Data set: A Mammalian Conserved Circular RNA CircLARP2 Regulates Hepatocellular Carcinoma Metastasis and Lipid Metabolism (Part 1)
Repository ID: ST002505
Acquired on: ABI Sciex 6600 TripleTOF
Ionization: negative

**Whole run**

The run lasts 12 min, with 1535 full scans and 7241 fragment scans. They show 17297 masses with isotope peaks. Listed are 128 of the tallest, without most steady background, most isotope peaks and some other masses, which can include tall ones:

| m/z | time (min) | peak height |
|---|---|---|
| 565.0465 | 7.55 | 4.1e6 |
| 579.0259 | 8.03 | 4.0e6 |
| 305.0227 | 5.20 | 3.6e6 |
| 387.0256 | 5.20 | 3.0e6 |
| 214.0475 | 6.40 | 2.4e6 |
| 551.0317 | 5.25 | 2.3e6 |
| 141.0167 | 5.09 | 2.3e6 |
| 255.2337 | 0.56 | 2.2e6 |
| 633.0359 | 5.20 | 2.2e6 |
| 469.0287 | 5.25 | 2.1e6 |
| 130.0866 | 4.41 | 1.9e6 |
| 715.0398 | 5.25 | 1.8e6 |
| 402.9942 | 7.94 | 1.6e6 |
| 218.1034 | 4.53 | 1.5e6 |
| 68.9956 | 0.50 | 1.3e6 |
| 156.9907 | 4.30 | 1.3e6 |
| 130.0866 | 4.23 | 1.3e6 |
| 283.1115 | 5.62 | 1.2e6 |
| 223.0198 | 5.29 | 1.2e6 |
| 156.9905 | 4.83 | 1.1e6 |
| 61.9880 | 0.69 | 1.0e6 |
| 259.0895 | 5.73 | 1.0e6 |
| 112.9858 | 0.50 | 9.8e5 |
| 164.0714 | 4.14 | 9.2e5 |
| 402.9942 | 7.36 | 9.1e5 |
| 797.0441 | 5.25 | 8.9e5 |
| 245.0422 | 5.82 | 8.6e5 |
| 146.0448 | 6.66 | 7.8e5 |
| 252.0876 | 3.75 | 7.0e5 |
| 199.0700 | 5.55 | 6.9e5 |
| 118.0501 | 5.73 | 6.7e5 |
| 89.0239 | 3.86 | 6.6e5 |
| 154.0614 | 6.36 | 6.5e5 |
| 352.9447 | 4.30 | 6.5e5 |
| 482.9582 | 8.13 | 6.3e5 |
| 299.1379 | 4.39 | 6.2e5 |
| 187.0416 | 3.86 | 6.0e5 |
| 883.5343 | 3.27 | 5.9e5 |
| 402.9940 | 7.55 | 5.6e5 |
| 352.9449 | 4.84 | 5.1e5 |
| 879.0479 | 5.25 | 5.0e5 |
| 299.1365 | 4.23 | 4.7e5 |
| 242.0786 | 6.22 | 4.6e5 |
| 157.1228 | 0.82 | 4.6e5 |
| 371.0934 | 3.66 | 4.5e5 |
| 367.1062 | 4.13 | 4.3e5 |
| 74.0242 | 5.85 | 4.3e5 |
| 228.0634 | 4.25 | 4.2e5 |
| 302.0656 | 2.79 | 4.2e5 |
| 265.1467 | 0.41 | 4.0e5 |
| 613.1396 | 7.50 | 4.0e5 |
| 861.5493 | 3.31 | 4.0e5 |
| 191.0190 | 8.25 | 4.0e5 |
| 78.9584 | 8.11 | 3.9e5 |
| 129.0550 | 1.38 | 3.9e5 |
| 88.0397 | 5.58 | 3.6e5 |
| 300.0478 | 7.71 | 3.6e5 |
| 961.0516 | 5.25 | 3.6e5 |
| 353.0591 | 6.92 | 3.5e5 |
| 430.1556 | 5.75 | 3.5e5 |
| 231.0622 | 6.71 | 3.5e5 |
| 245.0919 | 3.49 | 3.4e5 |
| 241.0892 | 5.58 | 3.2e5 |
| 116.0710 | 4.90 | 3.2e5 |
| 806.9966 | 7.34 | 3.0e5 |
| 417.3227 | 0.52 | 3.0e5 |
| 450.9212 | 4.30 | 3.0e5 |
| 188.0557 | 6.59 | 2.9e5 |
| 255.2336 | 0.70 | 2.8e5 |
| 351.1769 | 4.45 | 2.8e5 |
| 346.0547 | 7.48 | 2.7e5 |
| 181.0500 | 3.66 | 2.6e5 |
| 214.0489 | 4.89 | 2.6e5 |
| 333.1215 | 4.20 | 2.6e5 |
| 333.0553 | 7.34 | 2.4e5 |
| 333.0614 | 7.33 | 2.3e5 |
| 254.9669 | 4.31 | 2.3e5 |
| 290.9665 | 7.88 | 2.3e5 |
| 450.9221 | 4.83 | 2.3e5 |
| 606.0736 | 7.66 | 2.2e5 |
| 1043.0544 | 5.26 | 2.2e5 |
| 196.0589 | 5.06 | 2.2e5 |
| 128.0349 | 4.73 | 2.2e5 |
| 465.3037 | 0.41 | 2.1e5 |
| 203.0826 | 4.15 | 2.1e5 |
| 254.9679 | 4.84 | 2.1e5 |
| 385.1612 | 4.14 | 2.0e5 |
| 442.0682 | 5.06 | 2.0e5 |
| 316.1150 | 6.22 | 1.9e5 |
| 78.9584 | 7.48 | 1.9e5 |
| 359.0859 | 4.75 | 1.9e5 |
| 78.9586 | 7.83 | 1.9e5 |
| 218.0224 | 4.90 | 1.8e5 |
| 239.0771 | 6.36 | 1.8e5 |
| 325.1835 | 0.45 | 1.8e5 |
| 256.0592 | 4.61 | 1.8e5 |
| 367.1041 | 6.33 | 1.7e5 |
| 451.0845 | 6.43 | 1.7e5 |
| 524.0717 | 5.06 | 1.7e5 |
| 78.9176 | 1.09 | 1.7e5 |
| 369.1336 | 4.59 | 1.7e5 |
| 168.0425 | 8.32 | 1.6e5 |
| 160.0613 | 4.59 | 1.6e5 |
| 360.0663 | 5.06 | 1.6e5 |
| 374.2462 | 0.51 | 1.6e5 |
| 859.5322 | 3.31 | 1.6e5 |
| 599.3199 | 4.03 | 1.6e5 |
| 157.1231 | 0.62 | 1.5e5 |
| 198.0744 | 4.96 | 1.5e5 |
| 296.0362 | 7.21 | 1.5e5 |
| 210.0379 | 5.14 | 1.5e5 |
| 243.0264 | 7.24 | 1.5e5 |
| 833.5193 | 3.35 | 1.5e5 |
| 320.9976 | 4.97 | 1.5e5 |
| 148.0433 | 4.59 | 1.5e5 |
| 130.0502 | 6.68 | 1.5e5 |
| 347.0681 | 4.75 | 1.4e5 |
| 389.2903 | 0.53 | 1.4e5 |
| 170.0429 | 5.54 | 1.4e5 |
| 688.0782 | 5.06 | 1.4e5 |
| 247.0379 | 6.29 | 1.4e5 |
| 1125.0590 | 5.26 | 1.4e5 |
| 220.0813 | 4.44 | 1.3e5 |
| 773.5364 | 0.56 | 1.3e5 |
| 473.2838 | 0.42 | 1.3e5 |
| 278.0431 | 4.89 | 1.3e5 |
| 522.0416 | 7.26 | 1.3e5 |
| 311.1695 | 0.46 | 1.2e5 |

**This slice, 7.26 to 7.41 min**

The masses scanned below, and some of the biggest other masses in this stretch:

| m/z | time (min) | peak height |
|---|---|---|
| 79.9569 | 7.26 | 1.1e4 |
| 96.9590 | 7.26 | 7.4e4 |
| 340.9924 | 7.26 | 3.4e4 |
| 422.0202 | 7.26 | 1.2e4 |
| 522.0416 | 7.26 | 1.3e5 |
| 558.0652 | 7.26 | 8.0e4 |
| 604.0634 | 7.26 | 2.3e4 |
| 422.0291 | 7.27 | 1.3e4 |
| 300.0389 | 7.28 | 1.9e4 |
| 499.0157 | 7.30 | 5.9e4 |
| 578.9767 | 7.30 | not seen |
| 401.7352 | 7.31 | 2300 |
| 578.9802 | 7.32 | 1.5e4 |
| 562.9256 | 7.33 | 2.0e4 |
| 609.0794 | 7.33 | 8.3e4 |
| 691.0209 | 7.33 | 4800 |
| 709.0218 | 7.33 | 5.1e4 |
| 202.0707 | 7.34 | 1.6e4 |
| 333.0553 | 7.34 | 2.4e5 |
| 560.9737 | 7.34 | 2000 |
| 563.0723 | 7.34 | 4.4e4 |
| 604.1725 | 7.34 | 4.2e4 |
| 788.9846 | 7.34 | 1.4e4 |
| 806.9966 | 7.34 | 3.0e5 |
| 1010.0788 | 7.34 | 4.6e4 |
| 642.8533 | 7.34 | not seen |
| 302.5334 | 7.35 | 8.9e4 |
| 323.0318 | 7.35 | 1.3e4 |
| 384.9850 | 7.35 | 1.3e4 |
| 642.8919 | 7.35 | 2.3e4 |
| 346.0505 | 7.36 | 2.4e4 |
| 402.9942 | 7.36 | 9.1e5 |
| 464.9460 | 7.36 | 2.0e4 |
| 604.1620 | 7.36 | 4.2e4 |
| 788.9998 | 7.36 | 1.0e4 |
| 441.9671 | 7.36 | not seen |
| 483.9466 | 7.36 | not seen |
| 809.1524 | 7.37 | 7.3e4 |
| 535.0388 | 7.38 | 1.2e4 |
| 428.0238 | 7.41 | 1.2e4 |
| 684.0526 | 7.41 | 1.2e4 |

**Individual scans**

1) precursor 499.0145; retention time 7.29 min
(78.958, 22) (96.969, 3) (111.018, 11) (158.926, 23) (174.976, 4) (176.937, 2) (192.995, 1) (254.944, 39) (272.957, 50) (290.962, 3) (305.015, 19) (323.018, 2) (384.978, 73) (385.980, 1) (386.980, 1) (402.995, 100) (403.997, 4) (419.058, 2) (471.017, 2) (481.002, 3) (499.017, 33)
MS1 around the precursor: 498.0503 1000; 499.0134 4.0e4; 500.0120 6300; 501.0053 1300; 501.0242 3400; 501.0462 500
Likely inorganic or metal-containing ion.

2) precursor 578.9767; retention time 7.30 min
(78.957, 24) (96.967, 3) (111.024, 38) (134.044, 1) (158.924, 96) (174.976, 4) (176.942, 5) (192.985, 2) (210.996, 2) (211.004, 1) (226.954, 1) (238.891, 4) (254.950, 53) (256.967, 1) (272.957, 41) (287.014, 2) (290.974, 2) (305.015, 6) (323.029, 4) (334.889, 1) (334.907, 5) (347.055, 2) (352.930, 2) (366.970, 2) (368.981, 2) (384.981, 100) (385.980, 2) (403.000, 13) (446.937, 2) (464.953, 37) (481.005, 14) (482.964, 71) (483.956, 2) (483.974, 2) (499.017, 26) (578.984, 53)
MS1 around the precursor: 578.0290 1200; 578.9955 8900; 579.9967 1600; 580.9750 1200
Likely inorganic or metal-containing ion.

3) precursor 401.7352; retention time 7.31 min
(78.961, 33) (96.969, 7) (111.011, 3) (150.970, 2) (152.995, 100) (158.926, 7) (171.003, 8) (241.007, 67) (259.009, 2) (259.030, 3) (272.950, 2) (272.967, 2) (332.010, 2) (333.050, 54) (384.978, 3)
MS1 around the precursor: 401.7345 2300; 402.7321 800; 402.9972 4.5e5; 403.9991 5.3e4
Likely inorganic or metal-containing ion. A better scan would help confirm this.

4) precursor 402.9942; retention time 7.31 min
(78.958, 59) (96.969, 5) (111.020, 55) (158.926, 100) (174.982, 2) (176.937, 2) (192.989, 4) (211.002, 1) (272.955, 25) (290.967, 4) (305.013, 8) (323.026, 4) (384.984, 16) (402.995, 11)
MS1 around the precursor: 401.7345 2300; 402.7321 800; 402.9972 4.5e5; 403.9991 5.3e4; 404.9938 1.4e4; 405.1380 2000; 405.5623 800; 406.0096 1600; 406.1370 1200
C9H14N2O12P2, seen as [M-H]-. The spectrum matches Uridine 5'-diphosphate, O=c1ccn(C2OC(COP(=O)(O)OP(=O)(O)O)C(O)C2O)c(=O)[nH]1 (MSI level 2). Belongs to Pyrimidine nucleotides.
Peaks:
  78.958 = O3P- metaphosphate
  96.969 = H2O4P- dihydrogen phosphate
  111.020 = C4H3N2O2- (piece *n1ccc(=O)[nH]c1=O)
  192.989 = C5H6O6P-
  211.002 = C5H8O7P- (loss of C4H5N2O5P)
  323.026 = C9H12N2O9P- (piece *OP(=O)(O)OCC1OC(n2ccc(=O)[nH]c2=O)C(O)C1O)
  384.984 = C9H11N2O11P2- (loss of H2O)
  402.995 = C9H13N2O12P2- (precursor)

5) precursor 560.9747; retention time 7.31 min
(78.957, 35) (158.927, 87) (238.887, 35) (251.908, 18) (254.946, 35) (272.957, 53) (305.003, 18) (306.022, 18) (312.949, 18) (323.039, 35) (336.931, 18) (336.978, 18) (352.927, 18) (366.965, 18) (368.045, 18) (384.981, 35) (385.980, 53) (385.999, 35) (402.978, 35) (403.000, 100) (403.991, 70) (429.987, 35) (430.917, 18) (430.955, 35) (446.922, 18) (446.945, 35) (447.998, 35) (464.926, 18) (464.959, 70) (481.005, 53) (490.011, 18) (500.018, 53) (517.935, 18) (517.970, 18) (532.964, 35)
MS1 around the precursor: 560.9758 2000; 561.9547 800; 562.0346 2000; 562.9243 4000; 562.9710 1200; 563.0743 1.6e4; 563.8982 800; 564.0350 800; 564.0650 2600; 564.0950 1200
Likely inorganic or metal-containing ion.

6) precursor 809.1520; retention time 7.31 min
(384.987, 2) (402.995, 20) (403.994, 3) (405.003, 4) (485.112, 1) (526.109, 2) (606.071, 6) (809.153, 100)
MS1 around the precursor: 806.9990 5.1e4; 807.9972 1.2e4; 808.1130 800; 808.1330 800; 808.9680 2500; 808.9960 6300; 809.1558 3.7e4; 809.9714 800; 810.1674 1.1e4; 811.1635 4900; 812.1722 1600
Ion formula probably C25H39N4O22P2-.
Candidates for C25H40N4O22P2 [M-H]-, with the chance of each:
  24% CC(=O)NC1C(OC2C(O)C(CO)OC(OP(=O)(O)OP(=O)(O)OCC3OC(n4ccc(=O)[nH]c4=O)C(O)C3O)C2NC(C)=O)OC(CO)C(O)C1O
  18% CC(=O)NC1C(OC2C(CO)OC(OP(=O)(O)OP(=O)(O)OCC3OC(n4ccc(=O)[nH]c4=O)C(O)C3O)C(NC(C)=O)C2O)OC(CO)C(O)C1O
  58% not listed

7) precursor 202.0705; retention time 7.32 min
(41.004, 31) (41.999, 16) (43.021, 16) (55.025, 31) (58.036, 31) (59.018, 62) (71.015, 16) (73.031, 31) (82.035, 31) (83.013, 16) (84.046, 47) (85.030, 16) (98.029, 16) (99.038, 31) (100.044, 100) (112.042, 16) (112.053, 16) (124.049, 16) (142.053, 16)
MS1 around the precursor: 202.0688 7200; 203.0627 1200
The ion is C8H12NO5-. A better scan would help confirm this. Much of the strong signal is not assigned to this ion.

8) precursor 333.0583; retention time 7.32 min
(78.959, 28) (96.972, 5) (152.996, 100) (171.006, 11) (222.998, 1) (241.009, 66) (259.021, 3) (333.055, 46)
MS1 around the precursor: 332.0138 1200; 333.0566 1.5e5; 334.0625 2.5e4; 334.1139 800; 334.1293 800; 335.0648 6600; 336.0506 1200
C9H18O11P-; most likely C9H19O11P as [M-H]-. No structure assigned. Likely class: Glycerophospholipids.
Candidates for C9H19O11P [M-H]-, with the chance of each:
  49% Glycerylphosphoinositol, O=P(O)(OCC(O)CO)OC1C(O)C(O)C(O)C(O)C1O
  7% O=P(O)(OCC(O)CO)OC1OC(CO)C(O)C(O)C1O
  3% O=P(O)(OC(CO)CO)OC1C(O)C(O)C(O)C(O)C1O (in silico)
  41% not listed
Peaks:
  78.959 = O3P-
  152.996 = C3H6O5P- (loss of C6H12O6)
  171.006 = C3H8O6P- (loss of C6H10O5)
  333.055 = C9H18O11P- (precursor)

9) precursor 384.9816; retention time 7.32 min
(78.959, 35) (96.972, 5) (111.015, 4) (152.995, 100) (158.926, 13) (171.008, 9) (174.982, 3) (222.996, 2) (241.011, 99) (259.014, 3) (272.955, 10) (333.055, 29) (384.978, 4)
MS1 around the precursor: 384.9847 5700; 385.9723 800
Elutes with scan 4, which has this ion among its fragments, so it may be a piece broken off in the ion source. Without that clue: [M-H-H2O]- of C9H14N2O12P2, probably Uridine 5'-diphosphate, O=c1ccn(C2OC(COP(=O)(O)OP(=O)(O)O)C(O)C2O)c(=O)[nH]1. Likely class: Pyrimidine nucleotides. This ion alone may not settle the call.
Peaks:
  78.959 = O3P- metaphosphate

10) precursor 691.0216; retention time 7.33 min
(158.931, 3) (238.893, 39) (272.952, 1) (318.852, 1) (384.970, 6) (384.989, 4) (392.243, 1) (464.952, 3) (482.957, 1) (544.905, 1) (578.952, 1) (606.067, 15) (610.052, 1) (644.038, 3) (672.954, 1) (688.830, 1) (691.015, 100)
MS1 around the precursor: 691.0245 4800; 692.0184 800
Likely inorganic or metal-containing ion.

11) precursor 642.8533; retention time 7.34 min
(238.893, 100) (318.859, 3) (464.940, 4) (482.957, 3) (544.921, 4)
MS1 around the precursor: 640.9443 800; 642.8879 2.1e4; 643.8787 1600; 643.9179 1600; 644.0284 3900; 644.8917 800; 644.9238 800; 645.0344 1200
Likely inorganic or metal-containing ion.

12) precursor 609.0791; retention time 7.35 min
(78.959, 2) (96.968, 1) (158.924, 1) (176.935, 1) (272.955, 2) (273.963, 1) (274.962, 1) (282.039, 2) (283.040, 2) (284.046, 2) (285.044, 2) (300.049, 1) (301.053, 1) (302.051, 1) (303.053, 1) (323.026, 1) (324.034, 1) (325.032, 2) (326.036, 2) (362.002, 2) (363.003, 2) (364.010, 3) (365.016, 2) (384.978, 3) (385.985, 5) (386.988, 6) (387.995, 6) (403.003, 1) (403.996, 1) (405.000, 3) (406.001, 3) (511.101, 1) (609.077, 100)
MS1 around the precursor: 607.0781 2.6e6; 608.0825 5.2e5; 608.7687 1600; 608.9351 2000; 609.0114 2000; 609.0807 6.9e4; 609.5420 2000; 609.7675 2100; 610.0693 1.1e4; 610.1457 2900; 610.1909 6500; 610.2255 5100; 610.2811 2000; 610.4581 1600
Ion formula probably C17H27N2O18P2-. This ion alone may not settle the call.
Peaks:
  78.959 = O3P-
  386.988 = C10H13O12P2-
  609.077 = C17H27N2O18P2- (precursor)

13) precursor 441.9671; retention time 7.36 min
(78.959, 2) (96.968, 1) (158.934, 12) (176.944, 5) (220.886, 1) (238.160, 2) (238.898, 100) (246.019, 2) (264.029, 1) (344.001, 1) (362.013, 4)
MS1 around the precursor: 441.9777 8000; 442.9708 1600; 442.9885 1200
Likely inorganic or metal-containing ion.

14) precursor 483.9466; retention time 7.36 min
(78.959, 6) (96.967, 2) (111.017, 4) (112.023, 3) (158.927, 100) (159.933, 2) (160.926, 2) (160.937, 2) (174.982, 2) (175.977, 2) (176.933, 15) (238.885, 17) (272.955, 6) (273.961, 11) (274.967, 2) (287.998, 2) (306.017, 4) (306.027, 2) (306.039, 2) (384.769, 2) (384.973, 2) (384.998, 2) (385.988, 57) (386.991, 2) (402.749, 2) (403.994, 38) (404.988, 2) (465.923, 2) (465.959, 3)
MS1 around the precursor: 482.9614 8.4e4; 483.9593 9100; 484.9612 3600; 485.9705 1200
Likely inorganic or metal-containing ion.

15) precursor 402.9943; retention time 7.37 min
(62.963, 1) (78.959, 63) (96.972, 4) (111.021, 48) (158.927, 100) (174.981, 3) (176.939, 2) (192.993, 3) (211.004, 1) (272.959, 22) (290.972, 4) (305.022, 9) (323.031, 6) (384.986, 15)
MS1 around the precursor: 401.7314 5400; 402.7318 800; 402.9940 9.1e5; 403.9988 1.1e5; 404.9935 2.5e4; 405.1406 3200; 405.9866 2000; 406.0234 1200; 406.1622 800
[M-H]- of Uridine 5'-diphosphate (C9H14N2O12P2); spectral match. O=c1ccn(C2OC(COP(=O)(O)OP(=O)(O)O)C(O)C2O)c(=O)[nH]1. Class: Pyrimidine nucleotides.
Peaks:
  78.959 = O3P- metaphosphate
  111.021 = C2H8O3P-
  192.993 = C4H7N2O3P2-
  211.004 = C4H9N2O4P2- (loss of C5H4O8)
  384.986 = C9H11N2O11P2- (loss of H2O)

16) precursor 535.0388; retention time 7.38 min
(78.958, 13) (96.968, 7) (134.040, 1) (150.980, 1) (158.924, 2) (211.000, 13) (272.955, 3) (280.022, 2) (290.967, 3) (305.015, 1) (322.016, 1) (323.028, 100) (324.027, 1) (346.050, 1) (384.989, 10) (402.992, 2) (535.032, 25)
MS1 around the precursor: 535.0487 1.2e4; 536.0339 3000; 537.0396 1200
C14H21N2O16P2-; most likely C14H22N2O16P2 as [M-H]-. No structure assigned. Likely class: Pyrimidine nucleotides.
Peaks:
  78.958 = O3P-
  535.032 = C14H21N2O16P2- (precursor)

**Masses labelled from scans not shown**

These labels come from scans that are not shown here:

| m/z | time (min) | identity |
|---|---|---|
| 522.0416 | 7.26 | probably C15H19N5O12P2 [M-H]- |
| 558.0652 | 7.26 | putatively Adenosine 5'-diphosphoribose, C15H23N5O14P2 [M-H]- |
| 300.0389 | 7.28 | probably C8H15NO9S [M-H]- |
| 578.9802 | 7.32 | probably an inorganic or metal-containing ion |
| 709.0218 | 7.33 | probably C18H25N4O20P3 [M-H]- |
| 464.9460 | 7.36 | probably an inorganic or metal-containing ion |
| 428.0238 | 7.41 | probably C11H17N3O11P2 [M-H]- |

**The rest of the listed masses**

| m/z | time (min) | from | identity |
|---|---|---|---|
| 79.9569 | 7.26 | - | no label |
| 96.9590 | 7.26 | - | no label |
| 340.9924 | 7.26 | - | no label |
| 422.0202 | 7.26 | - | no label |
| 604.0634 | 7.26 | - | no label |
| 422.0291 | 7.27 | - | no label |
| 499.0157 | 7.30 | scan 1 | probably an inorganic or metal-containing ion |
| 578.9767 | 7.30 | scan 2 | probably an inorganic or metal-containing ion (not in the survey scan, so doubtful) |
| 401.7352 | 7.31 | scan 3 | probably an inorganic or metal-containing ion |
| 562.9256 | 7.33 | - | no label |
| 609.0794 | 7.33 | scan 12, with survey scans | probably an isotope peak of 606.0712, and not the ion that its scan alone suggests |
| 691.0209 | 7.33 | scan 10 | probably an inorganic or metal-containing ion |
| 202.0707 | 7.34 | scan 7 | probably C8H12NO5- (the spectrum may be mixed) |
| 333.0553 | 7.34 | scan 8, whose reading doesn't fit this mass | no label |
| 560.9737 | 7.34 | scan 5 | probably an inorganic or metal-containing ion |
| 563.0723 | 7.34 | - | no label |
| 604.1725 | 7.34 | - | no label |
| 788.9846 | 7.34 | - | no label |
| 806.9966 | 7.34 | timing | probably [2M-H]- of the molecule that gives 402.9942 (putatively Uridine 5'-diphosphate) |
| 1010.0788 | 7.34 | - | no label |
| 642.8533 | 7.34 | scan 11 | probably an inorganic or metal-containing ion (not in the survey scan, so doubtful) |
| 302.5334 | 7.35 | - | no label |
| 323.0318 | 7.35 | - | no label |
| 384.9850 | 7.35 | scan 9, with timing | likely Uridine 5'-diphosphate, C9H14N2O12P2 [M-H-H2O]-, though it may just be an in-source fragment of the molecule that gives 402.9942 (putatively Uridine 5'-diphosphate) |
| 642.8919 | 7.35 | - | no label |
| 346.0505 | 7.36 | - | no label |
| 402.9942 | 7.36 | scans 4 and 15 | putatively Uridine 5'-diphosphate, C9H14N2O12P2 [M-H]- |
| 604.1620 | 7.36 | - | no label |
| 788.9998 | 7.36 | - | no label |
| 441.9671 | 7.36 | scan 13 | probably an inorganic or metal-containing ion (not in the survey scan, so doubtful) |
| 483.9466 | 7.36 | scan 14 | probably an inorganic or metal-containing ion (not in the survey scan, so doubtful) |
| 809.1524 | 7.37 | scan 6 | tentatively C25H39N4O22P2- |
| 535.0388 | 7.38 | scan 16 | probably C14H22N2O16P2 [M-H]- |
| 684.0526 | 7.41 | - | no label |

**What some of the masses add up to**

- At 7.36 min, 2 masses probably come from one molecule, putatively Uridine 5'-diphosphate (C9H14N2O12P2): 402.9942 [M-H]- and 806.9966 [2M-H]-.